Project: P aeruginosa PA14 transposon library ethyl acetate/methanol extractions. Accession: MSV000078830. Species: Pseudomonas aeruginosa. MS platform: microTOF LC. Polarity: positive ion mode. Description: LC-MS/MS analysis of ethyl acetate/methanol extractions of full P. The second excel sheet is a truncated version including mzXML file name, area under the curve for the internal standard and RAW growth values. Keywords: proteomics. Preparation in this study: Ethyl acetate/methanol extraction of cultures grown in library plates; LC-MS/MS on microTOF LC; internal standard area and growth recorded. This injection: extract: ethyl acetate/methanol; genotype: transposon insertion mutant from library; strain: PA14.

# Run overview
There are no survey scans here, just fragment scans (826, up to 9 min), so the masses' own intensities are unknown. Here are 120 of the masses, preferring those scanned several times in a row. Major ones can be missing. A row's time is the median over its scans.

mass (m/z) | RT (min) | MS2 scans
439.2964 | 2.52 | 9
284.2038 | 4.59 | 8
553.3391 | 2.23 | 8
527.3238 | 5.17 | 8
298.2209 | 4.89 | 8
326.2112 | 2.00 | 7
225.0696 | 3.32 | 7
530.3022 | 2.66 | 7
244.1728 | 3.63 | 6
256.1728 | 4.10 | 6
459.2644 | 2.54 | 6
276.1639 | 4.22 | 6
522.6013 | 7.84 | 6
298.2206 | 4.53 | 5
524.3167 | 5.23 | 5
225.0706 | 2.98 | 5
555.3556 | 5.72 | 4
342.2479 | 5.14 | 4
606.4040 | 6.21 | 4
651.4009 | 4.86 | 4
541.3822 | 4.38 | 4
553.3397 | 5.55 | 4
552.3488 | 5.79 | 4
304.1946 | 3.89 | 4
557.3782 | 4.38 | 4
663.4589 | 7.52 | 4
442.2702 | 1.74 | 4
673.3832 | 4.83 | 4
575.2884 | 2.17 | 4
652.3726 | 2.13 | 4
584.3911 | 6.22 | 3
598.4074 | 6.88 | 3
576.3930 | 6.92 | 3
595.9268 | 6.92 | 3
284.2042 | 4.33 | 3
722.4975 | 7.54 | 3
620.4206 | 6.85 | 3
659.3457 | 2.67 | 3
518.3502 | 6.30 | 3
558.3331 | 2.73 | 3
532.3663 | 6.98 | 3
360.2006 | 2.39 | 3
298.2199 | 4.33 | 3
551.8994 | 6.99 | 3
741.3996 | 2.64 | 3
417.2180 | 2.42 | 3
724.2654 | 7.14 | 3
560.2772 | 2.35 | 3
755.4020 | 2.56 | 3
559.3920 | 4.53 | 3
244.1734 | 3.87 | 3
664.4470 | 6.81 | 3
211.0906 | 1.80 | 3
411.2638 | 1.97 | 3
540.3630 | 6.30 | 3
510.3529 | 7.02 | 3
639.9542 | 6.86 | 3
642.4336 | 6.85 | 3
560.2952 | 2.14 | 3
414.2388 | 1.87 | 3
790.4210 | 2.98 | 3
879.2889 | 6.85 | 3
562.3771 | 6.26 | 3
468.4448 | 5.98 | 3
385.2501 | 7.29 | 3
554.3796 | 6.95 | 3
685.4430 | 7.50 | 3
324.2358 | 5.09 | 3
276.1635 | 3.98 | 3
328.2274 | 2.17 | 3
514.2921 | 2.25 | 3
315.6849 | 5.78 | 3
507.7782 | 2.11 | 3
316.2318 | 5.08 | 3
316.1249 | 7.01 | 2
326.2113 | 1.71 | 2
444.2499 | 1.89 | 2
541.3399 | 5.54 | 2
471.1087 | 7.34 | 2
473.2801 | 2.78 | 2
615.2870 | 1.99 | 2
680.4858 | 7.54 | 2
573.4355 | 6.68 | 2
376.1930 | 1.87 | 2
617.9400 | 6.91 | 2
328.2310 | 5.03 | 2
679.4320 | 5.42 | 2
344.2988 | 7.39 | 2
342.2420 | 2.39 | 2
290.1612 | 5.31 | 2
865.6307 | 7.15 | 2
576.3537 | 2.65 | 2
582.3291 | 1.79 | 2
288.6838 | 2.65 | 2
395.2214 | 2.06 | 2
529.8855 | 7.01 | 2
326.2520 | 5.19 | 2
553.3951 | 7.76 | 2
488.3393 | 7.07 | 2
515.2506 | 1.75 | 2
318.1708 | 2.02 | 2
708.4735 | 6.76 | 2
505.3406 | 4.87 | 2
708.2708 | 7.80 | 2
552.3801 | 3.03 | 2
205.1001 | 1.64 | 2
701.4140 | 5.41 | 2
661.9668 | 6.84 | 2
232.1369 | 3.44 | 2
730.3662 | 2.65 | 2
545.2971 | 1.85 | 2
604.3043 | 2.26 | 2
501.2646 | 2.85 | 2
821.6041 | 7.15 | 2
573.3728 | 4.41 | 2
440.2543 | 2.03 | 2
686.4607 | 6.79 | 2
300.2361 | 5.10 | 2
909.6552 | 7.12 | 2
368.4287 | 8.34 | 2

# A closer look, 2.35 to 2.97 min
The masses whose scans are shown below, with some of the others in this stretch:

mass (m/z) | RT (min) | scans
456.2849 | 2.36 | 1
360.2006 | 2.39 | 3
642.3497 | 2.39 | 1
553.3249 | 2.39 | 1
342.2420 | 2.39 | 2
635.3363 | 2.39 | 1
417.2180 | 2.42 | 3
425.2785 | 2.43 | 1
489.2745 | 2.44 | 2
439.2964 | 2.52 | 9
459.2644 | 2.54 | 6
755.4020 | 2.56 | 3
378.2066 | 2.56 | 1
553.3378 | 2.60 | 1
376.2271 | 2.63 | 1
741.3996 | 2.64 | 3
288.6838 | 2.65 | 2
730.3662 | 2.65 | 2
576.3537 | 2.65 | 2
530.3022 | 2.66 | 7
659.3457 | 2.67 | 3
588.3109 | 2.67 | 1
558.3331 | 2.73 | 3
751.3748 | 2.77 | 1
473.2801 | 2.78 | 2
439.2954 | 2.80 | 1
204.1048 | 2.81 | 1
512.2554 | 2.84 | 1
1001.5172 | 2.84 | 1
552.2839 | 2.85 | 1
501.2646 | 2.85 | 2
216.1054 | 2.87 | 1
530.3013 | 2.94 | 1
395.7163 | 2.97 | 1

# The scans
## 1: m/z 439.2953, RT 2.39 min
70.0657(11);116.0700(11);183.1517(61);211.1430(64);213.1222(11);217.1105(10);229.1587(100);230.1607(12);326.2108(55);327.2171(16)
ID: C22H39N4O5+; most likely C22H38N4O5 as [M+H]+. No structure assigned. This scan alone may not settle the call.
Ranked candidates for C22H38N4O5 [M+H]+:
- CCC(C)C(N)C(=O)N1CCCC1C(=O)NC(CC(C)C)C(=O)N1CCCC1C(=O)O (in silico) (0.06)
- CC(C)CC(N)C(=O)N1CCCC1C(=O)NC(CC(C)C)C(=O)N1CCCC1C(=O)O (in silico) (0.05)
- CCC(C)C(NC(=O)C1CCCN1C(=O)C(N)CC(C)C)C(=O)N1CCCC1C(=O)O (in silico) (0.03)
- other (0.86)
Peak assignments:
- 229.1587 C16H21O+
- 213.1222 C10H17N2O3+
- 211.1430 C11H19N2O2+
- 116.0700 C5H10NO2+
- 70.0657 C4H8N+

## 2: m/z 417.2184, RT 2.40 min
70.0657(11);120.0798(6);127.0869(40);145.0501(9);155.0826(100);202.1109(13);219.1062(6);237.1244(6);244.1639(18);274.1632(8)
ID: C21H29N4O5+; most likely C21H28N4O5 as [M+H]+. No structure assigned. This scan alone may not settle the call.
Ranked candidates for C21H28N4O5 [M+H]+:
- NCC(=O)N1CCCC1C(=O)NC(Cc1ccccc1)C(=O)N1CCCC1C(=O)O (in silico) (0.10)
- other (0.90)
Peak assignments:
- 274.1632 C13H24NO5+ (loss of C8H5N3)
- 244.1639 C11H22N3O3+ (loss of C10H7NO2)
- 237.1244 C12H17N2O3+ (loss of C9H12N2O2)
- 219.1062 C7H15N4O4+ (loss of C14H14O)
- 155.0826 C7H11N2O2+
- 127.0869 C6H11N2O+
- 120.0798 C8H10N+
- 70.0657 C4H8N+

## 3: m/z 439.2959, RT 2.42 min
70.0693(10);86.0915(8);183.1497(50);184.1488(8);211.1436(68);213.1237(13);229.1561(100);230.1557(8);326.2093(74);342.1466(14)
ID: C22H39N4O5+; most likely C22H38N4O5 as [M+H]+. No structure assigned. This scan alone may not settle the call.
Ranked candidates for C22H38N4O5 [M+H]+:
- CCC(C)C(N)C(=O)N1CCCC1C(=O)NC(CC(C)C)C(=O)N1CCCC1C(=O)O (in silico) (0.06)
- CC(C)CC(N)C(=O)N1CCCC1C(=O)NC(CC(C)C)C(=O)N1CCCC1C(=O)O (in silico) (0.05)
- CCC(C)C(NC(=O)C1CCCN1C(=O)C(N)CC(C)C)C(=O)N1CCCC1C(=O)O (in silico) (0.03)
- other (0.86)
Peak assignments:
- 230.1557 C15H20NO+
- 213.1237 C10H17N2O3+
- 211.1436 C11H19N2O2+
- 183.1497 C10H19N2O+

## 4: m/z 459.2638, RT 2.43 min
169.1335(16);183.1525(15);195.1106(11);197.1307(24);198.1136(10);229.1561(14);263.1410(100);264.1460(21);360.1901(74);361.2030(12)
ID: Ion formula probably C24H35N4O5+. This scan alone may not settle the call.
Ranked candidates for C24H34N4O5 [M+H]+:
- CC(C)C(N)C(=O)N1CCCC1C(=O)N1CCCC1C(=O)NC(Cc1ccccc1)C(=O)O (in silico) (0.06)
- CC(C)C(NC(=O)C1CCCN1)C(=O)N1CCCC1C(=O)NC(Cc1ccccc1)C(=O)O (in silico) (0.04)
- other (0.90)
Peak assignments:
- 360.1901 C19H26N3O4+ (loss of C5H9NO)
- 198.1136 C10H16NO3+
- 169.1335 C9H17N2O+

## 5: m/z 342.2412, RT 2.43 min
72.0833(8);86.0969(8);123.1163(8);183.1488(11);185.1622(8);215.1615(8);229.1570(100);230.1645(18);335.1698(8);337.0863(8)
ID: [M+H]+ of C17H31N3O4; a weak lead is diprotin A, CCC(C)C(N)C(=O)N1CCCC1C(=O)NC(C(=O)O)C(C)CC or something close to it. This scan alone may not settle the call.
Ranked candidates for C17H31N3O4 [M+H]+:
- diprotin A, CCC(C)C(N)C(=O)N1CCCC1C(=O)NC(C(=O)O)C(C)CC (0.17)
- Leu-Pro-Ile, CCC(C)C(NC(=O)C1CCCN1C(=O)C(N)CC(C)C)C(=O)O (0.03)
- Ile-Pro-Leu, CCC(C)C(N)C(=O)N1CCCC1C(=O)NC(CC(C)C)C(=O)O (0.03)
- other (0.77)
Peak assignments:
- 230.1645 C14H20N3+
- 183.1488 C10H19N2O+ (loss of C7H13NO3)
- 123.1163 C9H15+
- 86.0969 C5H12N+

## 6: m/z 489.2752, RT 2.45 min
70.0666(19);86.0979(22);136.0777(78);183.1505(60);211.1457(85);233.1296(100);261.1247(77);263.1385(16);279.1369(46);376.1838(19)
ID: [M+H]+ of C25H36N4O6; a weak lead is CC(C)CC(N)C(=O)N1CCCC1C(=O)NC(Cc1ccc(O)cc1)C(=O)N1CCCC1C(=O)O or something close to it. This scan alone may not settle the call.
Ranked candidates for C25H36N4O6 [M+H]+:
- CC(C)CC(N)C(=O)N1CCCC1C(=O)NC(Cc1ccc(O)cc1)C(=O)N1CCCC1C(=O)O (0.27)
- CCC(C)C(N)C(=O)N1CCCC1C(=O)NC(Cc1ccc(O)cc1)C(=O)N1CCCC1C(=O)O (in silico) (0.04)
- other (0.69)
Peak assignments:
- 376.1838 C19H26N3O5+ (loss of C6H11NO)
- 263.1385 C14H19N2O3+
- 233.1296 C13H17N2O2+
- 183.1505 C10H19N2O+
- 86.0979 C5H12N+
- 70.0666 C4H8N+

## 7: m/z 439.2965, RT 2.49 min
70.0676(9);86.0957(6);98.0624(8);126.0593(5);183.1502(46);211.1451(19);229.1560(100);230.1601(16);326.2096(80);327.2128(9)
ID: Ion formula probably C22H39N4O5+. This scan alone may not settle the call.
Peak assignments:
- 211.1451 C11H19N2O2+
- 183.1502 C10H19N2O+
- 86.0957 C5H12N+

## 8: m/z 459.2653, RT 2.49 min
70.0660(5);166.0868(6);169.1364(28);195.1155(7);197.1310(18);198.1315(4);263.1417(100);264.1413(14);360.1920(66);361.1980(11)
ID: Ion formula probably C24H35N4O5+. This scan alone may not settle the call.
Ranked candidates for C24H34N4O5 [M+H]+:
- CC(C)C(N)C(=O)N1CCCC1C(=O)N1CCCC1C(=O)NC(Cc1ccccc1)C(=O)O (in silico) (0.08)
- CC(C)C(NC(=O)C1CCCN1)C(=O)N1CCCC1C(=O)NC(Cc1ccccc1)C(=O)O (in silico) (0.03)
- CC(C)C(N)C(=O)N1CCCC1C(=O)NC(Cc1ccccc1)C(=O)N1CCCC1C(=O)O (in silico) (0.03)
- other (0.86)
Peak assignments:
- 360.1920 C19H26N3O4+ (loss of C5H9NO)
- 197.1310 C15H17+
- 195.1155 C15H15+
- 166.0868 C9H12NO2+
- 70.0660 C4H8N+

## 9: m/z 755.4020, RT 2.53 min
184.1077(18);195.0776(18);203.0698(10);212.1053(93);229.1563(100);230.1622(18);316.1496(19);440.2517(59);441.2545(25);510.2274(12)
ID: C33H55N8O12+; most likely C33H54N8O12 as [M+H]+. No structure assigned.
Peak assignments:
- 195.0776 C9H11N2O3+
- 184.1077 C8H14N3O2+

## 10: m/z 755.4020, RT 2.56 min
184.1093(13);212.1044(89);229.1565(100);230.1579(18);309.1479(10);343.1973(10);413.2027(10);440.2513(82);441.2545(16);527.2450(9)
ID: C33H55N8O12+; most likely C33H54N8O12 as [M+H]+. No structure assigned.

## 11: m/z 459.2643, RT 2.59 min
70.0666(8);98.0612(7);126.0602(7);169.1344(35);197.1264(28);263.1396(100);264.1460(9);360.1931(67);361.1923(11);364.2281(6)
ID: Ion formula probably C24H35N4O5+. This scan alone may not settle the call.
Ranked candidates for C24H34N4O5 [M+H]+:
- CC(C)C(N)C(=O)N1CCCC1C(=O)N1CCCC1C(=O)NC(Cc1ccccc1)C(=O)O (in silico) (0.08)
- CC(C)C(NC(=O)C1CCCN1)C(=O)N1CCCC1C(=O)NC(Cc1ccccc1)C(=O)O (in silico) (0.03)
- other (0.89)
Peak assignments:
- 361.1923 C23H25N2O2+
- 360.1931 C19H26N3O4+ (loss of C5H9NO)
- 263.1396 C14H19N2O3+ (loss of C10H16N2O2)
- 169.1344 C9H17N2O+
- 98.0612 C5H8NO+
- 70.0666 C4H8N+

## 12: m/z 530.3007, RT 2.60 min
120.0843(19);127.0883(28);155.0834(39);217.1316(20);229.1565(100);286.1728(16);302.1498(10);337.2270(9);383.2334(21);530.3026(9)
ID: [M+H]+ of C27H39N5O6; a weak lead is CCC(C)C(NC(=O)C1CCCN1C(=O)CNC(=O)C1CCCN1C(=O)C(N)Cc1ccccc1)C(=O)O or something close to it.
Ranked candidates for C27H39N5O6 [M+H]+:
- CCC(C)C(NC(=O)C1CCCN1C(=O)CNC(=O)C1CCCN1C(=O)C(N)Cc1ccccc1)C(=O)O (0.36)
- CC(C)CC(NC(=O)C1CCCN1C(=O)CNC(=O)C1CCCN1C(=O)C(N)Cc1ccccc1)C(=O)O (in silico) (0.08)
- CCC(C)C(NC(=O)C1CCCN1C(=O)C(Cc1ccccc1)NC(=O)C1CCCN1C(=O)CN)C(=O)O (0.04)
- other (0.52)
Peak assignments:
- 530.3026 C27H40N5O6+ precursor
- 383.2334 C23H31N2O3+ (loss of C4H9N3O3)
- 302.1498 C16H20N3O3+
- 127.0883 C6H11N2O+

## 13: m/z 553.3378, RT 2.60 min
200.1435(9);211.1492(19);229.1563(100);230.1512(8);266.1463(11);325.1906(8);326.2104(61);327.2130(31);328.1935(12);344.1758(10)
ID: [M+H]+ of C26H44N6O7; a weak lead is CCC(C)C(NC(=O)C(N)CC(N)=O)C(=O)N1CCCC1C(=O)N1CCCC1C(=O)NC(CC(C)C)C(=O)O or something close to it. Class: Polypeptides. This scan alone may not settle the call.
Ranked candidates for C26H44N6O7 [M+H]+:
- CCC(C)C(NC(=O)C(N)CC(N)=O)C(=O)N1CCCC1C(=O)N1CCCC1C(=O)NC(CC(C)C)C(=O)O (0.28)
- CCC(C)C(NC(=O)C1CCCN1C(=O)C1CCCN1C(=O)C(NC(=O)C(N)CC(N)=O)C(C)CC)C(=O)O (in silico) (0.08)
- other (0.64)
Peak assignments:
- 325.1906 C15H25N4O4+
- 266.1463 C8H20N5O5+
- 200.1435 C14H18N+

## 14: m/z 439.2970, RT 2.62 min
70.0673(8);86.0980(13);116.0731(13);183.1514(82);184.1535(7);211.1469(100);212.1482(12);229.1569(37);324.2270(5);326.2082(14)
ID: C22H39N4O5+; most likely C22H38N4O5 as [M+H]+. No structure assigned. This scan alone may not settle the call.
Ranked candidates for C22H38N4O5 [M+H]+:
- CCC(C)C(N)C(=O)N1CCCC1C(=O)NC(CC(C)C)C(=O)N1CCCC1C(=O)O (in silico) (0.06)
- CC(C)CC(N)C(=O)N1CCCC1C(=O)NC(CC(C)C)C(=O)N1CCCC1C(=O)O (in silico) (0.05)
- CCC(C)C(NC(=O)C1CCCN1C(=O)C(N)CC(C)C)C(=O)N1CCCC1C(=O)O (in silico) (0.03)
- other (0.86)
Peak assignments:
- 324.2270 C17H30N3O3+ (loss of C5H9NO2)
- 211.1469 C16H19+
- 86.0980 C5H12N+

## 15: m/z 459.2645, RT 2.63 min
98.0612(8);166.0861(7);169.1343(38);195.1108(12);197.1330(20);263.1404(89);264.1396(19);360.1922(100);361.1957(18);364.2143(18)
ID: Ion formula probably C24H35N4O5+. This scan alone may not settle the call.
Peak assignments:
- 360.1922 C19H26N3O4+ (loss of C5H9NO)
- 264.1396 C18H18NO+ (loss of C6H17N3O4)
- 197.1330 C15H17+
- 169.1343 C9H17N2O+
- 166.0861 C9H12NO2+
- 98.0612 C5H8NO+

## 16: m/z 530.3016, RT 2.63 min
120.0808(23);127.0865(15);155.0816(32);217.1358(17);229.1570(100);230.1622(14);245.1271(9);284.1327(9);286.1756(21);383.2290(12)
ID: [M+H]+ of C27H39N5O6; a weak lead is CCC(C)C(NC(=O)C1CCCN1C(=O)CNC(=O)C1CCCN1C(=O)C(N)Cc1ccccc1)C(=O)O or something close to it.
Ranked candidates for C27H39N5O6 [M+H]+:
- CCC(C)C(NC(=O)C1CCCN1C(=O)CNC(=O)C1CCCN1C(=O)C(N)Cc1ccccc1)C(=O)O (0.36)
- CC(C)CC(NC(=O)C1CCCN1C(=O)CNC(=O)C1CCCN1C(=O)C(N)Cc1ccccc1)C(=O)O (in silico) (0.08)
- CCC(C)C(NC(=O)C1CCCN1C(=O)C(Cc1ccccc1)NC(=O)C1CCCN1C(=O)CN)C(=O)O (0.04)
- other (0.52)
Peak assignments:
- 286.1756 C13H24N3O4+
- 284.1327 C11H18N5O4+
- 217.1358 C13H17N2O+
- 155.0816 C7H11N2O2+
- 127.0865 C6H11N2O+
- 120.0808 C8H10N+

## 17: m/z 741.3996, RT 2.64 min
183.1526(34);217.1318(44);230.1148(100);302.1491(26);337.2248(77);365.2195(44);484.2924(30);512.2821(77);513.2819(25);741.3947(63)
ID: C36H53N8O9+; most likely C36H52N8O9 as [M+H]+. No structure assigned. This scan alone may not settle the call.
Ranked candidates for C36H52N8O9 [M+H]+:
- CCC(C)C(NC(=O)C1CCCN1C(=O)CNC(=O)C1CCCN1C(=O)C(N)Cc1ccccc1)C(=O)N1CCCC1C(=O)NC(CC(N)=O)C(=O)O (0.28)
- other (0.72)

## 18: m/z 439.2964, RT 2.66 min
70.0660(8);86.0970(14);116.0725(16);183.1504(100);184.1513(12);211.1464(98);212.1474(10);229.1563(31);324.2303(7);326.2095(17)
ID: C22H39N4O5+; most likely C22H38N4O5 as [M+H]+. No structure assigned. This scan alone may not settle the call.
Ranked candidates for C22H38N4O5 [M+H]+:
- CCC(C)C(N)C(=O)N1CCCC1C(=O)NC(CC(C)C)C(=O)N1CCCC1C(=O)O (in silico) (0.06)
- CC(C)CC(N)C(=O)N1CCCC1C(=O)NC(CC(C)C)C(=O)N1CCCC1C(=O)O (in silico) (0.05)
- CCC(C)C(NC(=O)C1CCCN1C(=O)C(N)CC(C)C)C(=O)N1CCCC1C(=O)O (in silico) (0.03)
- other (0.86)
Peak assignments:
- 324.2303 C17H30N3O3+ (loss of C5H9NO2)
- 183.1504 C10H19N2O+
- 86.0970 C5H12N+
- 70.0660 C4H8N+

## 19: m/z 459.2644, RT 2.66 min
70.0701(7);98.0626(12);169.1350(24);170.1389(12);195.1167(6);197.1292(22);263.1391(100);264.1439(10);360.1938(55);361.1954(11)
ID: Ion formula probably C24H35N4O5+. This scan alone may not settle the call.
Peak assignments:
- 360.1938 C19H26N3O4+ (loss of C5H9NO)
- 263.1391 C14H19N2O3+ (loss of C10H16N2O2)
- 197.1292 C10H17N2O2+
- 195.1167 C15H15+
- 169.1350 C9H17N2O+

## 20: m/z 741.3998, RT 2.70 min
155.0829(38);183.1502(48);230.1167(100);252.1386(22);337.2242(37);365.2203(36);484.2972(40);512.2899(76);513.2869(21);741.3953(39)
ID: C36H53N8O9+; most likely C36H52N8O9 as [M+H]+. No structure assigned. This scan alone may not settle the call.
Ranked candidates for C36H52N8O9 [M+H]+:
- CCC(C)C(NC(=O)C1CCCN1C(=O)CNC(=O)C1CCCN1C(=O)C(N)Cc1ccccc1)C(=O)N1CCCC1C(=O)NC(CC(N)=O)C(=O)O (0.45)
- other (0.55)
Peak assignments:
- 741.3953 C36H53N8O9+ precursor
- 183.1502 C10H19N2O+
- 155.0829 C7H11N2O2+

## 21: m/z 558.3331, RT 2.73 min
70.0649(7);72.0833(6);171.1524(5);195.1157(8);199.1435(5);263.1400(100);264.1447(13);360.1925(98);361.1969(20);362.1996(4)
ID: [M+H]+ of C29H43N5O6; probably CC(C)C(N)C(=O)NC(C(=O)N1CCCC1C(=O)N1CCCC1C(=O)NC(Cc1ccccc1)C(=O)O)C(C)C or a near isomer. Class: Polypeptides.
Peak assignments:
- 360.1925 C19H26N3O4+ (loss of C10H18N2O2)
- 199.1435 C10H19N2O2+
- 195.1157 C15H15+
- 70.0649 C4H8N+

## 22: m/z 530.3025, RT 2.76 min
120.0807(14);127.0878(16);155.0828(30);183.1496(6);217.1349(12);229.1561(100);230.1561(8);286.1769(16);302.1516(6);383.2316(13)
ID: [M+H]+ of C27H39N5O6; a weak lead is CCC(C)C(NC(=O)C1CCCN1C(=O)CNC(=O)C1CCCN1C(=O)C(N)Cc1ccccc1)C(=O)O or something close to it.
Ranked candidates for C27H39N5O6 [M+H]+:
- CCC(C)C(NC(=O)C1CCCN1C(=O)CNC(=O)C1CCCN1C(=O)C(N)Cc1ccccc1)C(=O)O (0.36)
- CC(C)CC(NC(=O)C1CCCN1C(=O)CNC(=O)C1CCCN1C(=O)C(N)Cc1ccccc1)C(=O)O (in silico) (0.08)
- CCC(C)C(NC(=O)C1CCCN1C(=O)C(Cc1ccccc1)NC(=O)C1CCCN1C(=O)CN)C(=O)O (0.04)
- other (0.52)
Peak assignments:
- 302.1516 C16H20N3O3+
- 230.1561 C15H20NO+
- 217.1349 C13H17N2O+
- 183.1496 C10H19N2O+
- 155.0828 C7H11N2O2+
- 127.0878 C6H11N2O+
- 120.0807 C8H10N+

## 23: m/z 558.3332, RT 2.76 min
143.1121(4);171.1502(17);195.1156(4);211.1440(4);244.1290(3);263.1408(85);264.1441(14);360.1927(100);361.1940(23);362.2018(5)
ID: [M+H]+ of C29H43N5O6; probably CC(C)C(N)C(=O)NC(C(=O)N1CCCC1C(=O)N1CCCC1C(=O)NC(Cc1ccccc1)C(=O)O)C(C)C or a near isomer. Class: Polypeptides.
Peak assignments:
- 362.2018 C14H28N5O6+ (loss of C15H16)
- 360.1927 C19H26N3O4+ (loss of C10H18N2O2)
- 171.1502 C9H19N2O+

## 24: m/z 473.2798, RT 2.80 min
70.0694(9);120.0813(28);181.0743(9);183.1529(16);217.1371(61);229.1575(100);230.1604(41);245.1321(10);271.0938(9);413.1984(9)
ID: C25H37N4O5+; most likely C25H36N4O5 as [M+H]+. No structure assigned. This scan alone may not settle the call.
Ranked candidates for C25H36N4O5 [M+H]+:
- CCC(C)C(NC(=O)C1CCCN1C(=O)C(Cc1ccccc1)NC(=O)C1CCCN1)C(=O)O (in silico) (0.17)
- CC(C)CC(NC(=O)C1CCCN1C(=O)C(Cc1ccccc1)NC(=O)C1CCCN1)C(=O)O (in silico) (0.03)
- other (0.80)
Peak assignments:
- 271.0938 C16H15O4+
- 245.1321 C19H17+
- 229.1575 C16H21O+
- 181.0743 C12H9N2+
- 120.0813 C8H10N+

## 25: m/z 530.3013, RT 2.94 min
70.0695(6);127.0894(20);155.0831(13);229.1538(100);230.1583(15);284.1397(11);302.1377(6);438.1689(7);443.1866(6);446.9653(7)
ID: [M+H]+ of C27H39N5O6; a weak lead is CCC(C)C(NC(=O)C1CCCN1C(=O)CNC(=O)C1CCCN1C(=O)C(N)Cc1ccccc1)C(=O)O or something close to it. This scan alone may not settle the call.
Ranked candidates for C27H39N5O6 [M+H]+:
- CCC(C)C(NC(=O)C1CCCN1C(=O)CNC(=O)C1CCCN1C(=O)C(N)Cc1ccccc1)C(=O)O (0.29)
- CC(C)CC(NC(=O)C1CCCN1C(=O)CNC(=O)C1CCCN1C(=O)C(N)Cc1ccccc1)C(=O)O (in silico) (0.07)
- CCC(C)C(NC(=O)C1CCCN1C(=O)C(Cc1ccccc1)NC(=O)C1CCCN1C(=O)CN)C(=O)O (0.03)
- other (0.61)
Peak assignments:
- 284.1397 C16H18N3O2+
- 229.1538 C11H21N2O3+
- 155.0831 C7H11N2O2+

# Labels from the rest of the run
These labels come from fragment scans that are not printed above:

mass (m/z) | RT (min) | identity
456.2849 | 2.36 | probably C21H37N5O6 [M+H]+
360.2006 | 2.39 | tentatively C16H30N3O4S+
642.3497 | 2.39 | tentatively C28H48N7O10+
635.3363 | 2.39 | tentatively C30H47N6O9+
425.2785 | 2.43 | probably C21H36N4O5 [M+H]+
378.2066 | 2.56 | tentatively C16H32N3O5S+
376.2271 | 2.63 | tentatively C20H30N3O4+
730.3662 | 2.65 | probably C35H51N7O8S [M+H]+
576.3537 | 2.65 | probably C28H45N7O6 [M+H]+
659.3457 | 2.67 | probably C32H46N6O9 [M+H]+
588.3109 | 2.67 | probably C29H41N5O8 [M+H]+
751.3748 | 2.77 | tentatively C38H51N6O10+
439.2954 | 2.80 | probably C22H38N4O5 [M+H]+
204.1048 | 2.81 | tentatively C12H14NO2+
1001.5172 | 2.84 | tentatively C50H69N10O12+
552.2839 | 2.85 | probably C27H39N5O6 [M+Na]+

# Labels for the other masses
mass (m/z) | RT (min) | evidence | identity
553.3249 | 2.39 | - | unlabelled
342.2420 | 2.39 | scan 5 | tentatively diprotin A or an isomer, C17H31N3O4 [M+H]+
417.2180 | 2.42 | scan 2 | probably C21H28N4O5 [M+H]+
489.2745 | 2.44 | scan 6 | tentatively CC(C)CC(N)C(=O)N1CCCC1C(=O)NC(Cc1ccc(O)cc1)C(=O)N1CCCC1C(=O)O or an isomer, C25H36N4O6 [M+H]+
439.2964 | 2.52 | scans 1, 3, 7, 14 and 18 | probably C22H38N4O5 [M+H]+
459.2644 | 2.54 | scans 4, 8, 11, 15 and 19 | tentatively C24H35N4O5+
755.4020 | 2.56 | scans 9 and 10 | probably C33H54N8O12 [M+H]+
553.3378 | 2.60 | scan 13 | tentatively CCC(C)C(NC(=O)C(N)CC(N)=O)C(=O)N1CCCC1C(=O)N1CCCC1C(=O)NC(CC(C)C)C(=O)O or an isomer, C26H44N6O7 [M+H]+
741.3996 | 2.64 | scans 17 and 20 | probably C36H52N8O9 [M+H]+
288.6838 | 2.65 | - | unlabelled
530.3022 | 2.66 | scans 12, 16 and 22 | tentatively CCC(C)C(NC(=O)C1CCCN1C(=O)CNC(=O)C1CCCN1C(=O)C(N)Cc1ccccc1)C(=O)O or an isomer, C27H39N5O6 [M+H]+
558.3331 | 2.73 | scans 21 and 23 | likely CC(C)C(N)C(=O)NC(C(=O)N1CCCC1C(=O)N1CCCC1C(=O)NC(Cc1ccccc1)C(=O)O)C(C)C or an isomer, C29H43N5O6 [M+H]+
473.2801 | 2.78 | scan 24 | probably C25H36N4O5 [M+H]+
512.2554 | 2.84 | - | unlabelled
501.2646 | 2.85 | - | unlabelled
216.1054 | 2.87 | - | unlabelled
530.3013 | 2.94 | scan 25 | tentatively CCC(C)C(NC(=O)C1CCCN1C(=O)CNC(=O)C1CCCN1C(=O)C(N)Cc1ccccc1)C(=O)O or an isomer, C27H39N5O6 [M+H]+
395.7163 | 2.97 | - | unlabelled